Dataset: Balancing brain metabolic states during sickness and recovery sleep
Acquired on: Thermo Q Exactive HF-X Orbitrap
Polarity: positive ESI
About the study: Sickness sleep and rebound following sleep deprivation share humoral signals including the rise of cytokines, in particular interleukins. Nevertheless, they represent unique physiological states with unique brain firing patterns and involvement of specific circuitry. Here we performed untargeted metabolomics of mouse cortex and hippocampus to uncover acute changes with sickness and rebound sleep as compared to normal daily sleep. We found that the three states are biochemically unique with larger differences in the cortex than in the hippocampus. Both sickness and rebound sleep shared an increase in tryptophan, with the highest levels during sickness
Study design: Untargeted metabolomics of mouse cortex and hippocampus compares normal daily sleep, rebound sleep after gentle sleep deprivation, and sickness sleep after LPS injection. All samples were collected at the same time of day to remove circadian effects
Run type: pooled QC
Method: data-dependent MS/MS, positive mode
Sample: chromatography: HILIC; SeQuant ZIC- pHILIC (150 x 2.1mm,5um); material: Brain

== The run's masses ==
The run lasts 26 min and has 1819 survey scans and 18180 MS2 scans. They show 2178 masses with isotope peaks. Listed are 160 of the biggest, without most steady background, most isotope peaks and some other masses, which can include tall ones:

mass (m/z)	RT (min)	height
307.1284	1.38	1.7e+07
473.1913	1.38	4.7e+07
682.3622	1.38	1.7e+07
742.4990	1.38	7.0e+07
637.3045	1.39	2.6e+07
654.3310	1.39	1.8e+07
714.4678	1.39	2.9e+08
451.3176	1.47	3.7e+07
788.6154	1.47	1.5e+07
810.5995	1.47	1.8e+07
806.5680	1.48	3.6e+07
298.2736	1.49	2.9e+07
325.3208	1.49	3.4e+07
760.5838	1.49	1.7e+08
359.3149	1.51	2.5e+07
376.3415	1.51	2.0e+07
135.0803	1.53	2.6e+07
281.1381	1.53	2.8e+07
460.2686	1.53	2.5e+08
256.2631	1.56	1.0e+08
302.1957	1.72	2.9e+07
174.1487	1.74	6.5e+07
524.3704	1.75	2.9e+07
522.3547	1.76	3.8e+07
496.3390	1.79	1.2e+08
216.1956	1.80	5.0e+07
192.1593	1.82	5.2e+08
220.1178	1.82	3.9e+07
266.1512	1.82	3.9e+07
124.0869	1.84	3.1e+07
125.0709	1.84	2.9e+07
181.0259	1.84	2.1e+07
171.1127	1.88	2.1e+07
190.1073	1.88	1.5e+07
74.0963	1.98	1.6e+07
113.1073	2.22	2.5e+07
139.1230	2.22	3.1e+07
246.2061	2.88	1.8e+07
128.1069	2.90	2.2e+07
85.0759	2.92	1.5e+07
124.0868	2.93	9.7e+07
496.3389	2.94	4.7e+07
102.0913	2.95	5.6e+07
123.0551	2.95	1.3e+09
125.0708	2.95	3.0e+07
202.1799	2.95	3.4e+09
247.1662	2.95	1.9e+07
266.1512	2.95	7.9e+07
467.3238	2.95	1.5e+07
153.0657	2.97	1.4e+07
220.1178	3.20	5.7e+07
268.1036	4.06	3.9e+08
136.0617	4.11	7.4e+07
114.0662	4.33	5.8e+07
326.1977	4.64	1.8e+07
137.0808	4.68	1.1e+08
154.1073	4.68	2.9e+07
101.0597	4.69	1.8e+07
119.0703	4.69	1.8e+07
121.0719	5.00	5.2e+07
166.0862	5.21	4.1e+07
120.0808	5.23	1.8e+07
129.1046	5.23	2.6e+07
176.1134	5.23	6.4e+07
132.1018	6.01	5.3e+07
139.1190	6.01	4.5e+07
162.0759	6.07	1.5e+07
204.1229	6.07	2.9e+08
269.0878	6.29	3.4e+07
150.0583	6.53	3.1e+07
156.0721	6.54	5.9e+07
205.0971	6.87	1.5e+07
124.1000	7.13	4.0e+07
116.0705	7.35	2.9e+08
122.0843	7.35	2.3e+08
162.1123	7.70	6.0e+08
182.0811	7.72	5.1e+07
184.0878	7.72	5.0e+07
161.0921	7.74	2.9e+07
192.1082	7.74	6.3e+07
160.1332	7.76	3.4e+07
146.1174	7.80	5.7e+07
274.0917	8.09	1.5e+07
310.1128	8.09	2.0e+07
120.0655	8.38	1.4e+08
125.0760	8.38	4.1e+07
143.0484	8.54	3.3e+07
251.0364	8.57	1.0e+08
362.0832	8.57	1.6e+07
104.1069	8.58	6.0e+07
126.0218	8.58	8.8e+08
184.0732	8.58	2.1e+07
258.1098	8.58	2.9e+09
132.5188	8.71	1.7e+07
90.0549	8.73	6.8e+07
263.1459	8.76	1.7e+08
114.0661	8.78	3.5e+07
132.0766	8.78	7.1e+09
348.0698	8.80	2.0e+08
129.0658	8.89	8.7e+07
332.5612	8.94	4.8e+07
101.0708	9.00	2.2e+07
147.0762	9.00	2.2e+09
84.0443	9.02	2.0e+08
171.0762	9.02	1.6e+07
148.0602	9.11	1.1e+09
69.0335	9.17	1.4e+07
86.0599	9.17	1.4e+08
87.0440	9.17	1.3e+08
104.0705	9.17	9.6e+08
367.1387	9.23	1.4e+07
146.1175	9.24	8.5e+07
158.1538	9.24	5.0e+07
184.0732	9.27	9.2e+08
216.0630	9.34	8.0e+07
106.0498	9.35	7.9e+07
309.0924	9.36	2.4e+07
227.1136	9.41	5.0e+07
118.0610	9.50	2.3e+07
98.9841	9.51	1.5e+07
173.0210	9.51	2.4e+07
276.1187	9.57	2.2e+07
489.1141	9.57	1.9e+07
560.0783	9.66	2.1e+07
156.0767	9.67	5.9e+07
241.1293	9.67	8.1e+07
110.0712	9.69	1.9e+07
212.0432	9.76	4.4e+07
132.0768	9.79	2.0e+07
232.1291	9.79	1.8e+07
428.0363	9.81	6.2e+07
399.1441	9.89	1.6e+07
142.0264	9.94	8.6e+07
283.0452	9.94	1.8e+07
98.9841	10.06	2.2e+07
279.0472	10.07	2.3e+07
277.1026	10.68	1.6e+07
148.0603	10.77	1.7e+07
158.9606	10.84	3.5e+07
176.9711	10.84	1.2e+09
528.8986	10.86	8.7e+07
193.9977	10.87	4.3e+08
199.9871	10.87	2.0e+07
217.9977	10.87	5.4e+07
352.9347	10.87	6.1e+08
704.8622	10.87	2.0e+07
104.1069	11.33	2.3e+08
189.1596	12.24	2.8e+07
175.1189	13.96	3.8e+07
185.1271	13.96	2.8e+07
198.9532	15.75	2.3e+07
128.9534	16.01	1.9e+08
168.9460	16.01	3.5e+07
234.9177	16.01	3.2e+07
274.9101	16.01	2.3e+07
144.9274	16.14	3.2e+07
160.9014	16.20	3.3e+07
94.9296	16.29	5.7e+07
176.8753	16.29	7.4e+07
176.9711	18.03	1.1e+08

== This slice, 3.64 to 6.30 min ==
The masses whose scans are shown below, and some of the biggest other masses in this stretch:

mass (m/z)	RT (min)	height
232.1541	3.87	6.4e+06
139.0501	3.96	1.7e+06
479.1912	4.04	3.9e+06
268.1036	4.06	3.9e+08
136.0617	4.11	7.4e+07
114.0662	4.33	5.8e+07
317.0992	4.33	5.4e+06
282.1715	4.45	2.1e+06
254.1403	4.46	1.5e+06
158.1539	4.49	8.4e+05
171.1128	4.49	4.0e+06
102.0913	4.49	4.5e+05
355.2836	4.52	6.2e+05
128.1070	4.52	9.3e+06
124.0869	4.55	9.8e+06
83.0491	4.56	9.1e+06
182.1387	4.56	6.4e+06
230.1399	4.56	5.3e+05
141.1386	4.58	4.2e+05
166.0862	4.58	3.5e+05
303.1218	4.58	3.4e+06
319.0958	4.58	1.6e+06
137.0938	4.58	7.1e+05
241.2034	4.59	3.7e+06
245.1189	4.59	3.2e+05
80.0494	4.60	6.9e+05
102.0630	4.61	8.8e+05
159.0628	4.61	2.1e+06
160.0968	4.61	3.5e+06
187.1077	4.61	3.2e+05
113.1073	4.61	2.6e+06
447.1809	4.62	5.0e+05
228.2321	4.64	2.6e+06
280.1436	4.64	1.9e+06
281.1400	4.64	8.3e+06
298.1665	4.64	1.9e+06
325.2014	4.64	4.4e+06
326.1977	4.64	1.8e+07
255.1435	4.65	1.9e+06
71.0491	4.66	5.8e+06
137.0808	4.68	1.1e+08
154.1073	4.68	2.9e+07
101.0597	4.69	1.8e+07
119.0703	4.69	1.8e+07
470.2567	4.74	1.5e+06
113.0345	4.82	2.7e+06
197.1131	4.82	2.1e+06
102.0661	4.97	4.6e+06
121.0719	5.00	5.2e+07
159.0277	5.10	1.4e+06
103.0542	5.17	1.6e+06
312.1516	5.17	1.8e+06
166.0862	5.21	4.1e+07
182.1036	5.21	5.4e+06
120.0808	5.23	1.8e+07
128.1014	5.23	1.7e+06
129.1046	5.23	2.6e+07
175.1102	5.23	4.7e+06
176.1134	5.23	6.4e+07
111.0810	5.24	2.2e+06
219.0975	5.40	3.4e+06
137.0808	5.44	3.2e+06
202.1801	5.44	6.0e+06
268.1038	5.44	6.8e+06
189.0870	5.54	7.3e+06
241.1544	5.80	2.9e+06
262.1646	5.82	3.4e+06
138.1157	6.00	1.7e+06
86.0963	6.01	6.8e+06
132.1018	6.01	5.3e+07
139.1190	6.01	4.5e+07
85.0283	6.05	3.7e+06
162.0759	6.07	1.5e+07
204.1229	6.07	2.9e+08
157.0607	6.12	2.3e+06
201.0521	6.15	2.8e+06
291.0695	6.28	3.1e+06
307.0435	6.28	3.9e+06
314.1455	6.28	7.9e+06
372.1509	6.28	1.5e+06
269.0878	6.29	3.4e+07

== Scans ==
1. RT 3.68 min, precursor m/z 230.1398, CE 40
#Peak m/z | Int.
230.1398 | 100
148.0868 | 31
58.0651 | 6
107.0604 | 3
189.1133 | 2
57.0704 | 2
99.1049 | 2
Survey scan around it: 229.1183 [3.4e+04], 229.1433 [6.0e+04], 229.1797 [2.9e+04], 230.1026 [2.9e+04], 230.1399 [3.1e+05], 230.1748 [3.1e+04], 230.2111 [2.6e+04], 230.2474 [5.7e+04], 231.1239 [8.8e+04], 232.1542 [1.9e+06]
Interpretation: The ion is C12H16N5+. Likely class: Diazines.
Peaks:
  230.1398 precursor
  189.1133 C10H13N4+
  148.0868 C8H10N3+
  107.0604 C6H7N2+
  58.0651 C3H8N+
  57.0704 C4H9+

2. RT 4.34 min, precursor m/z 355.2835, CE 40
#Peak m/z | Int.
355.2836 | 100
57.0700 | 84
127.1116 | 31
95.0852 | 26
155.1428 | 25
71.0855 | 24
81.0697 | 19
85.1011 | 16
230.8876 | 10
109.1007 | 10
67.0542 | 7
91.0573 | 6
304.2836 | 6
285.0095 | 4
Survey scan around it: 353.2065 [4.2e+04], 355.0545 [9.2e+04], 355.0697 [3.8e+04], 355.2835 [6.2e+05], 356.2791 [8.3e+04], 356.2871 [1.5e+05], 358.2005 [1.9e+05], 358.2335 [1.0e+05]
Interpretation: The ion is C21H39O4+. Possibly formed in the source.
Peaks:
  355.2836 precursor
  155.1428 C10H19O+
  127.1116 C8H15O+
  109.1007 C8H13+
  95.0852 C7H11+
  85.1011 C6H13+
  81.0697 C6H9+
  71.0855 C5H11+
  67.0542 C5H7+
  57.0700 C4H9+

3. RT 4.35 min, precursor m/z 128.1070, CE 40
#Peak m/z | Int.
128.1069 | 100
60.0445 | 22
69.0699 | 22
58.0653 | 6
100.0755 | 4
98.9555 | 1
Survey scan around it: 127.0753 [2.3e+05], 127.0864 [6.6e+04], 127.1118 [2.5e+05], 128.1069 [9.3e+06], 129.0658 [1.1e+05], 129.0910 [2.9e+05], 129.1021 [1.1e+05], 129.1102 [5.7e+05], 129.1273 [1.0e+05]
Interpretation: The ion is C7H14NO+.
Peaks:
  128.1069 precursor
  100.0755 C5H10NO+
  69.0699 C5H9+
  60.0445 C2H6NO+
  58.0653 C3H8N+

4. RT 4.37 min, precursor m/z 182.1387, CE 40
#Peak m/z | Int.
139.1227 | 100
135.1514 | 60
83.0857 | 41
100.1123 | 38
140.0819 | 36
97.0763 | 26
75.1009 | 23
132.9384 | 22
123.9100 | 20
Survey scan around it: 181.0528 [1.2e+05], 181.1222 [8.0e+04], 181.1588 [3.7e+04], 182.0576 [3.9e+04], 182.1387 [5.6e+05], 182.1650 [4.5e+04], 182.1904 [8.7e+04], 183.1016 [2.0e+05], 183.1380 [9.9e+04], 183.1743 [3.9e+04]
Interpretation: By mass alone: 139.1227 C8H15N2+, 97.0763 C5H9N2+.

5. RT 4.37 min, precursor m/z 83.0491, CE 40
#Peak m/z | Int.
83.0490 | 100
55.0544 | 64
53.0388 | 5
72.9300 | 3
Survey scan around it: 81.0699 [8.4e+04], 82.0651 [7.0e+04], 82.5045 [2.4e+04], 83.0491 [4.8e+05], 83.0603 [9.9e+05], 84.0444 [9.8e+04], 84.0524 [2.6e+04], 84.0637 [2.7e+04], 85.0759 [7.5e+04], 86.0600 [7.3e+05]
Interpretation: The ion is C5H7O+.
Ranked candidates for C5H6O [M+H]+:
  1-methylcycloprop-2-ene-1-carbaldehyde, CC1(C=O)C=C1 11%
  3-methylcyclopropene-1-carbaldehyde, CC1C=C1C=O 8%
  2-Methylfuran, Cc1ccco1 3%
  something else 78%
Peaks:
  83.0490 precursor
  55.0544 C4H7+
  53.0388 C4H5+

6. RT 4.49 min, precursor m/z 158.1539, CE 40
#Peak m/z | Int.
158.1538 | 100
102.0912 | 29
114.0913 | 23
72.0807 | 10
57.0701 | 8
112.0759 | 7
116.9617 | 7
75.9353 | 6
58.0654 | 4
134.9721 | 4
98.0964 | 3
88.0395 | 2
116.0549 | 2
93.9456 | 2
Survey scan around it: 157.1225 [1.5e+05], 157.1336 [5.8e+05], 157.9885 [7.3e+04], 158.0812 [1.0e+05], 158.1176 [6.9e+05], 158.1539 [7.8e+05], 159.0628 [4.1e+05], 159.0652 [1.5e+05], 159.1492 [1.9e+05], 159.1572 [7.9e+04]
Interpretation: Likely formula C9H19NO ([M+H]+, ion C9H20NO+). The spectrum may be mixed.
Peaks:
  158.1538 precursor
  114.0913 C6H12NO+
  102.0912 C5H12NO+
  98.0964 C6H12N+
  72.0807 C4H10N+
  58.0654 C3H8N+
  57.0701 C4H9+

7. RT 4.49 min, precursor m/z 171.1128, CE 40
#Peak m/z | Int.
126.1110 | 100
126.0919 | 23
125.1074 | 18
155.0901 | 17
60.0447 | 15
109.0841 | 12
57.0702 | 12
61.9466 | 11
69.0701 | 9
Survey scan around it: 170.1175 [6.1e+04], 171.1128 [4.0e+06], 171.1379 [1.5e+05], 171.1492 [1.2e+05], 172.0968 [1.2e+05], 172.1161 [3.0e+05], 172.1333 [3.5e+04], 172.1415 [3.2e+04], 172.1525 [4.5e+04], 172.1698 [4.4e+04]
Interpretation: Likely formula C8H14N2O2 ([M+H]+, ion C8H15N2O2+). Much of the strong signal is not assigned to this ion.

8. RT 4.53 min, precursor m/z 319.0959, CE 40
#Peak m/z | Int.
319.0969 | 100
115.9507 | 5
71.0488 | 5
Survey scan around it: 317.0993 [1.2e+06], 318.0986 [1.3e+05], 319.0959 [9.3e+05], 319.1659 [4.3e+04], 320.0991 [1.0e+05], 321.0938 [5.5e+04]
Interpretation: Best ion formula, uncertain: C10H22O9P+. The selected precursor is its M+2 isotope peak.

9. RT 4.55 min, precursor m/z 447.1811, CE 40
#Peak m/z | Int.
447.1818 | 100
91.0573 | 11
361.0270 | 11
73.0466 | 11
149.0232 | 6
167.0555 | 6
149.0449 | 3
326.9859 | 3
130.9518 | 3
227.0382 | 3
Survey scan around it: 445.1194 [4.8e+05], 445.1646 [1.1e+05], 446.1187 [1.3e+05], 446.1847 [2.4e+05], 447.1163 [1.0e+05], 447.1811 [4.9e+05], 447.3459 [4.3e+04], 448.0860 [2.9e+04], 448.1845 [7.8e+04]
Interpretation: Likely siloxane background ion.

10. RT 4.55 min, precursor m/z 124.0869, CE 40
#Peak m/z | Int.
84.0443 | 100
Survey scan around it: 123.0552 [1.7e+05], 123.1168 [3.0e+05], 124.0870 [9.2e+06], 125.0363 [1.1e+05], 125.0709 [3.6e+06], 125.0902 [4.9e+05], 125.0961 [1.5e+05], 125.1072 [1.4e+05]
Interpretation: Best ion formula, uncertain: C6H10N3+. Much of the strong signal is not assigned to this ion.

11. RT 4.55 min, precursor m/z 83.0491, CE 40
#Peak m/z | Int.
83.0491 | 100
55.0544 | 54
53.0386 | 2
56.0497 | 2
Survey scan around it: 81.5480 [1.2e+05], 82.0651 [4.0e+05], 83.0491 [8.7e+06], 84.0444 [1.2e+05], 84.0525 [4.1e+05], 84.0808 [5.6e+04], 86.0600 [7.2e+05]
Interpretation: The ion is C5H7O+.
Peaks:
  83.0491 precursor
  55.0544 C4H7+

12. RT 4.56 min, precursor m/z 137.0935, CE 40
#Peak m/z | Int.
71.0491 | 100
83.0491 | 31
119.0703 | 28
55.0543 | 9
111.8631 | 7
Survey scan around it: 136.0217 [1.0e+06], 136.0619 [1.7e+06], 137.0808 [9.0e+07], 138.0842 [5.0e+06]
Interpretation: By mass alone: 71.0491 C4H7O+, 55.0543 C4H7+. The spectrum may be mixed.

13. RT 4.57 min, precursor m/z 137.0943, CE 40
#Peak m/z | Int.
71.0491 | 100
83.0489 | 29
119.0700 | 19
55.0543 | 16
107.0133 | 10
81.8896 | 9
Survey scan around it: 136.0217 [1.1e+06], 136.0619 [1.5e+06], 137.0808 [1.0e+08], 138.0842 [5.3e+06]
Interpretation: By mass alone: 83.0489 C5H7O+, 71.0491 C4H7O+, 55.0543 C4H7+. The spectrum may be mixed.

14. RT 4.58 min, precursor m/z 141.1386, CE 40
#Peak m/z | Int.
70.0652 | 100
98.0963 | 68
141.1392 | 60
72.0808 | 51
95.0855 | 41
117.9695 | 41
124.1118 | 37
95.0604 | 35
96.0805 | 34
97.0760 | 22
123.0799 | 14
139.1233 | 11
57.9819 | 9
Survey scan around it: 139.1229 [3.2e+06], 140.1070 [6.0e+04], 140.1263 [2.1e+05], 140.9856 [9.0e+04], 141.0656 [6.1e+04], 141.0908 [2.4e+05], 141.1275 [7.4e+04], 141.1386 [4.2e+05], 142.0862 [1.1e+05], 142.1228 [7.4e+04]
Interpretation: Likely formula C8H16N2 ([M+H]+, ion C8H17N2+). The spectrum may be mixed.
Peaks:
  141.1392 precursor
  124.1118 C8H14N+
  98.0963 C6H12N+
  97.0760 C5H9N2+
  96.0805 C6H10N+
  95.0855 C7H11+
  72.0808 C4H10N+
  70.0652 C4H8N+

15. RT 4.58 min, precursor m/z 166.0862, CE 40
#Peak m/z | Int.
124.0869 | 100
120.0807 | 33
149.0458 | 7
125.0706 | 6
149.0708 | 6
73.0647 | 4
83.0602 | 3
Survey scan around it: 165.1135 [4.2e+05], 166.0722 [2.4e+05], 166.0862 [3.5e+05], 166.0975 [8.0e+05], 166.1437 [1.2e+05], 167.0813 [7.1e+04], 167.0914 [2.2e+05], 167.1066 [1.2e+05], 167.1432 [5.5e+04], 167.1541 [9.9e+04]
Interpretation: Losses from the precursor: CH2O2 to 120.0807. By mass alone: 125.0706 C6H9N2O+, 124.0869 C6H10N3+, 120.0807 C8H10N+. The spectrum may be mixed.

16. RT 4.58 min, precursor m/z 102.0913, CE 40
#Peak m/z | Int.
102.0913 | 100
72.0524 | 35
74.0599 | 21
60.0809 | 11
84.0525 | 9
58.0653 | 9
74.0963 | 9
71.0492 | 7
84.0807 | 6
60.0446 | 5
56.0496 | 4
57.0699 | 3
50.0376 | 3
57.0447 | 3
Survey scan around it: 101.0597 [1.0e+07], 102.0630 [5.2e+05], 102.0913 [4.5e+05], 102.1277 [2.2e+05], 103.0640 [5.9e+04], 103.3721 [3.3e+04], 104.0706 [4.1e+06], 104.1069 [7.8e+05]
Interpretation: The ion is C5H12NO+. The spectrum may be mixed.
Peaks:
  102.0913 precursor
  84.0807 C5H10N+
  74.0963 C4H12N+
  74.0599 C3H8NO+
  71.0492 C4H7O+
  60.0809 C3H10N+
  60.0446 C2H6NO+
  58.0653 C3H8N+
  57.0699 C4H9+
  56.0496 C3H6N+

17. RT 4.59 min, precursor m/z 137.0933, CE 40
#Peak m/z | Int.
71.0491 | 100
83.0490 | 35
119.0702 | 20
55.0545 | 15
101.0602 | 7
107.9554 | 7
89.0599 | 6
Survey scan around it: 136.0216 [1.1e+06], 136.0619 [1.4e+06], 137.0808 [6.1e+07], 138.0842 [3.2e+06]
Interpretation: By mass alone: 89.0599 C4H9O2+, 71.0491 C4H7O+, 55.0545 C4H7+. The spectrum may be mixed.

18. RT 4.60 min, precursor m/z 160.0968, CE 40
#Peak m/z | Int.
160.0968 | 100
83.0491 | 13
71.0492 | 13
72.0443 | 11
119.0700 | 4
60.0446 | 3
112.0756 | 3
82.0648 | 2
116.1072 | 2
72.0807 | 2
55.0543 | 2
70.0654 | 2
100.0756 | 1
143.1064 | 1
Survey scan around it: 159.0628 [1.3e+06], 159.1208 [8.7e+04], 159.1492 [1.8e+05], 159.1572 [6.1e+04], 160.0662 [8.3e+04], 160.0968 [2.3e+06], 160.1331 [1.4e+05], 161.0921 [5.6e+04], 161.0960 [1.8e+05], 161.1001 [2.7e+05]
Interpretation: The ion is C7H14NO3+.
Peaks:
  160.0968 precursor
  119.0700 C5H11O3+
  116.1072 C6H14NO+
  112.0756 C6H10NO+
  100.0756 C5H10NO+
  83.0491 C5H7O+
  82.0648 C5H8N+
  72.0807 C4H10N+
  72.0443 C3H6NO+
  71.0492 C4H7O+
  70.0654 C4H8N+
  60.0446 C2H6NO+
  55.0543 C4H7+

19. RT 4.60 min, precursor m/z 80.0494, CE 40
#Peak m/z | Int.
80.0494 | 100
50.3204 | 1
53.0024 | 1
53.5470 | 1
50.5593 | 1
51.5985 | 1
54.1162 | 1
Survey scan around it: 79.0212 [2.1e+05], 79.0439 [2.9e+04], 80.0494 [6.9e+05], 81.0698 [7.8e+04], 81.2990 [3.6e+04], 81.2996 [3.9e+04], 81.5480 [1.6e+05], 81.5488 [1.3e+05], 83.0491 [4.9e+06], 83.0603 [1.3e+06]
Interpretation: The ion is C5H6N+. Possibly formed in the source.

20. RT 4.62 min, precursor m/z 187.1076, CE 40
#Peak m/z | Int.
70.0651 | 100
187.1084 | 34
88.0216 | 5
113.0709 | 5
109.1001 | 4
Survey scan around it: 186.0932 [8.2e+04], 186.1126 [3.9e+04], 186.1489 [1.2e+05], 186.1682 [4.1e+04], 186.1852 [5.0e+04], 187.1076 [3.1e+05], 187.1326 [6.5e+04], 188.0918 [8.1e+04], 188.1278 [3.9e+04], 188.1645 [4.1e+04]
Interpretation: Likely formula C8H14N2O3 ([M+H]+, ion C8H15N2O3+). Likely class: Carboxylic acids and derivatives.
Ranked candidates for C8H14N2O3 [M+H]+:
  Alanyl-proline, CC(N)C(=O)N1CCCC1C(=O)O 12%
  Methyl prolylglycinate, COC(=O)CNC(=O)C1CCCN1 6%
  something else 82%
Peaks:
  187.1084 precursor
  113.0709 C5H9N2O+
  70.0651 C4H8N+

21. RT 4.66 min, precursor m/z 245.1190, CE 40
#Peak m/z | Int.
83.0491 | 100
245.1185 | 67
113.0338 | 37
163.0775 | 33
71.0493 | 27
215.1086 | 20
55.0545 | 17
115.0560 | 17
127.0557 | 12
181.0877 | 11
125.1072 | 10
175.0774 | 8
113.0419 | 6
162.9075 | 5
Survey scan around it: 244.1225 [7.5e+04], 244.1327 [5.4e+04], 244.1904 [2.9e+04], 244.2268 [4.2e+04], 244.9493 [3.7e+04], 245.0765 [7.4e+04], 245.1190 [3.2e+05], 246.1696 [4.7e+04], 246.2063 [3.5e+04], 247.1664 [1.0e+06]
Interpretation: Losses from the precursor: CH2O to 215.1086. By mass alone: 83.0491 C5H7O+, 71.0493 C4H7O+, 55.0545 C4H7+.

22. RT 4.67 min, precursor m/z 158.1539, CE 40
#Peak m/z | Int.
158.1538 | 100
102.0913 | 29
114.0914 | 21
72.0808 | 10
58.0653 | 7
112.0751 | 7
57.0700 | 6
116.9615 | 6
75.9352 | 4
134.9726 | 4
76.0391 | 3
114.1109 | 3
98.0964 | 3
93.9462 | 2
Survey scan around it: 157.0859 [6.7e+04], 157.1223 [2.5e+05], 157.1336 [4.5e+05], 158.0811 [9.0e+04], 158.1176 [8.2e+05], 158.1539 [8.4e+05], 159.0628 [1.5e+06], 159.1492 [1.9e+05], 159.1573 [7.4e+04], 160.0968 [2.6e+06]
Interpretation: Likely formula C9H19NO ([M+H]+, ion C9H20NO+). The spectrum may be mixed.
Peaks:
  158.1538 precursor
  114.0914 C6H12NO+
  102.0913 C5H12NO+
  98.0964 C6H12N+
  72.0808 C4H10N+
  58.0653 C3H8N+
  57.0700 C4H9+

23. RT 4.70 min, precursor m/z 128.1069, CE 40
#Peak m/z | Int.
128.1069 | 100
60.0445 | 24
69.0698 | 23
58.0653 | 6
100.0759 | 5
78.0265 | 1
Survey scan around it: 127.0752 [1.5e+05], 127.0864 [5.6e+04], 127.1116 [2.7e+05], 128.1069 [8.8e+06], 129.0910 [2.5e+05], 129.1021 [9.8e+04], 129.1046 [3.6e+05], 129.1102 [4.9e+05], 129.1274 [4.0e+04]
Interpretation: The ion is C7H14NO+.
Ranked candidates for C7H13NO [M+H]+:
  N-cyclopentylacetamide, CC(=O)NC1CCCC1 17%
  2,4,4-trimethyl-5,6-dihydro-1,3-oxazine, CC1=NC(C)(C)CCO1 4%
  something else 79%
Peaks:
  128.1069 precursor
  100.0759 C5H10NO+
  69.0698 C5H9+
  60.0445 C2H6NO+
  58.0653 C3H8N+

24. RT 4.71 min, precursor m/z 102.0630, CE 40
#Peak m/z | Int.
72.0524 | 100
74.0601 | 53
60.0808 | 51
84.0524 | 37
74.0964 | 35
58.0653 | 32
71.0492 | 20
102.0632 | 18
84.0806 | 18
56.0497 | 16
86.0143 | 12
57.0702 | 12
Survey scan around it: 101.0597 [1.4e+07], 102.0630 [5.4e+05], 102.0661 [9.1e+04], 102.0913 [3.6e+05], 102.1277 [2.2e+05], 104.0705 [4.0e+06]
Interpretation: Losses from the precursor: H2O to 84.0524, CH2O to 72.0524. The spectrum may be mixed.

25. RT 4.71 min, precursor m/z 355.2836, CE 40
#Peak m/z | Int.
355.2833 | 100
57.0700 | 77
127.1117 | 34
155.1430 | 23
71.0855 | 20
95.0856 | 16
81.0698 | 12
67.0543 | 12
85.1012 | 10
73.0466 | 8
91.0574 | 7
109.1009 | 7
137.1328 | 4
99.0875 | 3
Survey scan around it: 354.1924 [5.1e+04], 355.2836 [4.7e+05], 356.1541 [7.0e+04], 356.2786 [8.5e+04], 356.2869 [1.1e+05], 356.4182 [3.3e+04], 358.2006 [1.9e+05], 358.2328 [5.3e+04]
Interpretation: The ion is C21H39O4+. Possibly formed in the source.
Peaks:
  355.2833 precursor
  155.1430 C10H19O+
  137.1328 C10H17+
  127.1117 C8H15O+
  109.1009 C8H13+
  95.0856 C7H11+
  85.1012 C6H13+
  81.0698 C6H9+
  71.0855 C5H11+
  67.0543 C5H7+
  57.0700 C4H9+

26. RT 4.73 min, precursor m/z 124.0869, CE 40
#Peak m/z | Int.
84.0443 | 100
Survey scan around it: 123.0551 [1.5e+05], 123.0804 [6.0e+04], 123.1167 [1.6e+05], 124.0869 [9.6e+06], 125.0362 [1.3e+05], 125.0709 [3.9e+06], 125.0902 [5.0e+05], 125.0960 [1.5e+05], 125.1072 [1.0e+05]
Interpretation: Best ion formula, uncertain: C6H10N3+. Much of the strong signal is not assigned to this ion.

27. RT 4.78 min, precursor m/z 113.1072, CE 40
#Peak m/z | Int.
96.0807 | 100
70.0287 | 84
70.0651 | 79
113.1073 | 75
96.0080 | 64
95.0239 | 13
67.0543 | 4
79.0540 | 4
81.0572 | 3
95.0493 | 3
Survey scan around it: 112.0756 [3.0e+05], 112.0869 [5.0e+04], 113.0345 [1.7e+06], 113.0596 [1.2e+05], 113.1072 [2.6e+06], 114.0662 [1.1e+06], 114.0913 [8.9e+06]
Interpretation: The ion is C6H13N2+. Possibly formed in the source.
Peaks:
  113.1073 precursor
  96.0807 C6H10N+
  70.0651 C4H8N+
  67.0543 C5H7+

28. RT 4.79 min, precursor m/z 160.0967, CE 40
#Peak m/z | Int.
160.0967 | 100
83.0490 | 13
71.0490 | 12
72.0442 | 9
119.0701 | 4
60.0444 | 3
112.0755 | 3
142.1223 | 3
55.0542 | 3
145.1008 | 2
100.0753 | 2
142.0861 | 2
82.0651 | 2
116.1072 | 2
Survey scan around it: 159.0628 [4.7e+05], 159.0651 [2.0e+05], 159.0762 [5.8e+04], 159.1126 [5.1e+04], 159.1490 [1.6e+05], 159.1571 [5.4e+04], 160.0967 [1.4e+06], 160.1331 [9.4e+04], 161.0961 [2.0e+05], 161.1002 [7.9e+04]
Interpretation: Likely formula C7H13NO3 ([M+H]+, ion C7H14NO3+).
Ranked candidates for C7H13NO3 [M+H]+:
  N-[[3-(hydroxymethyl)oxetan-3-yl]methyl]acetamide, CC(=O)NCC1(CO)COC1 10%
  1-[3,3-bis(hydroxymethyl)azetidin-1-yl]ethanone, CC(=O)N1CC(CO)(CO)C1 5%
  something else 85%
Peaks:
  160.0967 precursor
  142.0861 C7H12NO2+
  119.0701 C5H11O3+
  116.1072 C6H14NO+
  112.0755 C6H10NO+
  100.0753 C5H10NO+
  83.0490 C5H7O+
  82.0651 C5H8N+
  72.0442 C3H6NO+
  71.0490 C4H7O+
  60.0444 C2H6NO+
  55.0542 C4H7+

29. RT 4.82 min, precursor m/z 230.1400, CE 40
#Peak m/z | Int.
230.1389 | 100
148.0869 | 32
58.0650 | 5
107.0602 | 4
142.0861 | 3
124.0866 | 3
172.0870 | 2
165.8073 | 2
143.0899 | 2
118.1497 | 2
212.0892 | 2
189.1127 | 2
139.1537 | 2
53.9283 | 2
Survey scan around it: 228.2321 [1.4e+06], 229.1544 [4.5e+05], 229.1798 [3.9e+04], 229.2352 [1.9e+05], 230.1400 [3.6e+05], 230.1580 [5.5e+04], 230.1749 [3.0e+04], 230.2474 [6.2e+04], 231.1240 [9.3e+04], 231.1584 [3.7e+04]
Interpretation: Likely formula C12H15N5 ([M+H]+, ion C12H16N5+).
Ranked candidates for C12H15N5 [M+H]+:
  Cc1cc(Nc2nc(C)cc(C)n2)nc(C)n1 (in silico) 6%
  Cc1cc(C)nc(Nc2nc(C)cc(C)n2)n1 5%
  Cc1cc(Nc2cc(C)nc(C)n2)nc(C)n1 4%
  something else 85%
Peaks:
  230.1389 precursor
  189.1127 C10H13N4+
  172.0870 C10H10N3+
  148.0869 C8H10N3+
  124.0866 C6H10N3+
  107.0602 C6H7N2+
  58.0650 C3H8N+

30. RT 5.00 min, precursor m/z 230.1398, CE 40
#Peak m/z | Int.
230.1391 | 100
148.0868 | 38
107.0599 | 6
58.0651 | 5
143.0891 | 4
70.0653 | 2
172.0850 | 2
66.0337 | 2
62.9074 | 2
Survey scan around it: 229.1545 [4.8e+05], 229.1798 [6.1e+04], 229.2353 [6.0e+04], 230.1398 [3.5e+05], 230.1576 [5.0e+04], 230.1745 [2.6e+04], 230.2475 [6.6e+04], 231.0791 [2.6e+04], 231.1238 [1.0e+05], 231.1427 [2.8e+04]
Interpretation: Best ion formula, uncertain: C12H16N5+.
Peaks:
  230.1391 precursor
  148.0868 C8H10N3+
  107.0599 C6H7N2+
  70.0653 C4H8N+
  66.0337 C4H4N+
  58.0651 C3H8N+

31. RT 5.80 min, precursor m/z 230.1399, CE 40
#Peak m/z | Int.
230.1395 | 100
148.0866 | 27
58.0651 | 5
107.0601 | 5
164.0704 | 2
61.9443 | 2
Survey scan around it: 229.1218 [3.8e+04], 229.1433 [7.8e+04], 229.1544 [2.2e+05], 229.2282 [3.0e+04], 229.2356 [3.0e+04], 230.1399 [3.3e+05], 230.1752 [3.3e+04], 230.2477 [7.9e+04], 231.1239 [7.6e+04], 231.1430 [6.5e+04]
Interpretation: The ion is C12H16N5+.
Peaks:
  230.1395 precursor
  148.0866 C8H10N3+
  107.0601 C6H7N2+
  58.0651 C3H8N+

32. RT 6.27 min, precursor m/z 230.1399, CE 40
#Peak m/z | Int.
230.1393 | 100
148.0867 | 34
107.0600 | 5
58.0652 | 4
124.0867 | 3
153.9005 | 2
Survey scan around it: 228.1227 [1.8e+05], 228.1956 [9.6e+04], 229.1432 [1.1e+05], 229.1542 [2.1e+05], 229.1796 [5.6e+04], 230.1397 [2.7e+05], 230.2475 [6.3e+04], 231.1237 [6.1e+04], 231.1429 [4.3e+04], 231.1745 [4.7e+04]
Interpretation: The ion is C12H16N5+.
Peaks:
  230.1393 precursor
  148.0867 C8H10N3+
  124.0867 C6H10N3+
  107.0600 C6H7N2+
  58.0652 C3H8N+

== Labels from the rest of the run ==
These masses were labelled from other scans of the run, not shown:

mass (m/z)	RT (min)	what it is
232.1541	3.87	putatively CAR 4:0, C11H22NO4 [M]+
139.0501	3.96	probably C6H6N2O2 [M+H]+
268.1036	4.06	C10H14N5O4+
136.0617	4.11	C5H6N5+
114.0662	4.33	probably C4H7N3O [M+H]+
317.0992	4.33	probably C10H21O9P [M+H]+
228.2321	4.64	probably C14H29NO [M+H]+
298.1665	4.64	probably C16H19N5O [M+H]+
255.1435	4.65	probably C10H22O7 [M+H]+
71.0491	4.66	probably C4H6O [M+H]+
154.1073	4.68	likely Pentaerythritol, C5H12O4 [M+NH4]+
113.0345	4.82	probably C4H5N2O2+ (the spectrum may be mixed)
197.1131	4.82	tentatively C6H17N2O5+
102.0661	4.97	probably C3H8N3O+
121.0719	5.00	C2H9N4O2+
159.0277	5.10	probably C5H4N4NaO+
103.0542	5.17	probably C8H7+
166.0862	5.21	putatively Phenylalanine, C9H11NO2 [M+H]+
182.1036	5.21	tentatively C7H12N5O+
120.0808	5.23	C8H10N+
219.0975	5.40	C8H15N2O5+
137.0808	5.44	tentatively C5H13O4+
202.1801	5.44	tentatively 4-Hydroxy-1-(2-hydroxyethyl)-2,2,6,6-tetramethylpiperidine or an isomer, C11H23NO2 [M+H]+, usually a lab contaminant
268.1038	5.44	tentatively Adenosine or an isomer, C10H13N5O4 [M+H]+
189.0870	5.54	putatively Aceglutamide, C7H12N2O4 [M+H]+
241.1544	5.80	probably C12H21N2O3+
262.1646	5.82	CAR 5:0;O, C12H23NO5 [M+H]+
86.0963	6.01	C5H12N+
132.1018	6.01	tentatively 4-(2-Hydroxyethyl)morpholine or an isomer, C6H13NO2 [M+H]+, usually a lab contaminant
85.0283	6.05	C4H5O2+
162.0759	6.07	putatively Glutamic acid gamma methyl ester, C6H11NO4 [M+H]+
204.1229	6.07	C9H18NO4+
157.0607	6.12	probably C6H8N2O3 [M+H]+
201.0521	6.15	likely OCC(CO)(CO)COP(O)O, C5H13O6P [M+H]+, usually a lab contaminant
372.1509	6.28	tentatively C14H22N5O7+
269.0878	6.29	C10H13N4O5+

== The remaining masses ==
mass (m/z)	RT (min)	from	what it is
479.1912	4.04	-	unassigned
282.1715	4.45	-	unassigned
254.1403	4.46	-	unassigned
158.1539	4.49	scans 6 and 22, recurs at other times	probably C9H19NO [M+H]+ (the spectrum may be mixed) (perhaps background, or a peak's tail)
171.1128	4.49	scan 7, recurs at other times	probably C8H14N2O2 [M+H]+ (the spectrum may be mixed) (perhaps background, or a peak's tail)
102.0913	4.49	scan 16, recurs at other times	C5H12NO+ (the spectrum may be mixed) (perhaps background, or a peak's tail)
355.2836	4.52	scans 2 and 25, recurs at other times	C21H39O4+ (perhaps background, or a peak's tail)
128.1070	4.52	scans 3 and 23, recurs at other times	C7H14NO+ (perhaps background, or a peak's tail)
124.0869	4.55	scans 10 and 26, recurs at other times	tentatively C6H10N3+ (the spectrum may be mixed) (perhaps background, or a peak's tail)
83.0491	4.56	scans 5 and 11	C5H7O+
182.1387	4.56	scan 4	unassigned
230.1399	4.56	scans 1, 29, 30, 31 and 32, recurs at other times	probably C12H15N5 [M+H]+ (perhaps background, or a peak's tail)
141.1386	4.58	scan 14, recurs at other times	probably C8H16N2 [M+H]+ (the spectrum may be mixed) (perhaps background, or a peak's tail)
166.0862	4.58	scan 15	unassigned
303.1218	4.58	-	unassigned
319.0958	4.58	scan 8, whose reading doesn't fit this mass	unassigned
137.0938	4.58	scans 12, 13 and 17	unassigned
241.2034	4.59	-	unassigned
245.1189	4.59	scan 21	unassigned
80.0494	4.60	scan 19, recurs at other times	probably C5H6N+ (perhaps background, or a peak's tail)
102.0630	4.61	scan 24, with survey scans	probably an isotope peak of 101.0597
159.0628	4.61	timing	probably [M+Na]+ of the molecule that gives 154.1073 (likely Pentaerythritol)
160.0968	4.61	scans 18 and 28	probably C7H13NO3 [M+H]+
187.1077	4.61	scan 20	probably C8H14N2O3 [M+H]+
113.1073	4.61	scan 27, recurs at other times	probably C6H13N2+ (perhaps background, or a peak's tail)
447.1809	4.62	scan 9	probably a siloxane background ion
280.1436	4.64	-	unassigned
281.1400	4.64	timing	probably [M+H-NH3]+ of the molecule that gives 298.1665 (C16H19N5O)
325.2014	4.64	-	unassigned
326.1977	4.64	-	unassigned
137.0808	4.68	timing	probably [M+H]+ of the molecule that gives 154.1073 (likely Pentaerythritol)
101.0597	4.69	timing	probably [M+H-2H2O]+ of the molecule that gives 154.1073 (likely Pentaerythritol)
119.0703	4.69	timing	probably [M+H-H2O]+ of the molecule that gives 154.1073 (likely Pentaerythritol)
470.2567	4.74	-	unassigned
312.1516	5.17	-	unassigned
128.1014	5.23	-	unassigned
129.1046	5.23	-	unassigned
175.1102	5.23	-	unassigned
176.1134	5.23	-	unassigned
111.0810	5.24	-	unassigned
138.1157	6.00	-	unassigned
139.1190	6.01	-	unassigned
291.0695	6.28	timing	probably [M+Na]+ of the molecule that gives 269.0878 (C10H12N4O5)
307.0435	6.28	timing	probably [M+K]+ of the molecule that gives 269.0878 (C10H12N4O5)
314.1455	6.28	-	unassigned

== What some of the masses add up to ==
- At 4.64 min, 2 masses probably come from one molecule, C16H19N5O: 298.1665 [M+H]+ and 281.1400 [M+H-NH3]+.
- At 4.68 min, 5 masses probably come from one molecule, likely Pentaerythritol (C5H12O4): 154.1073 [M+NH4]+, 137.0808 [M+H]+, 159.0628 [M+Na]+, 119.0703 [M+H-H2O]+ and 101.0597 [M+H-2H2O]+.
- At 6.29 min, 3 masses probably come from one molecule, C10H12N4O5: 269.0878 [M+H]+, 291.0695 [M+Na]+ and 307.0435 [M+K]+.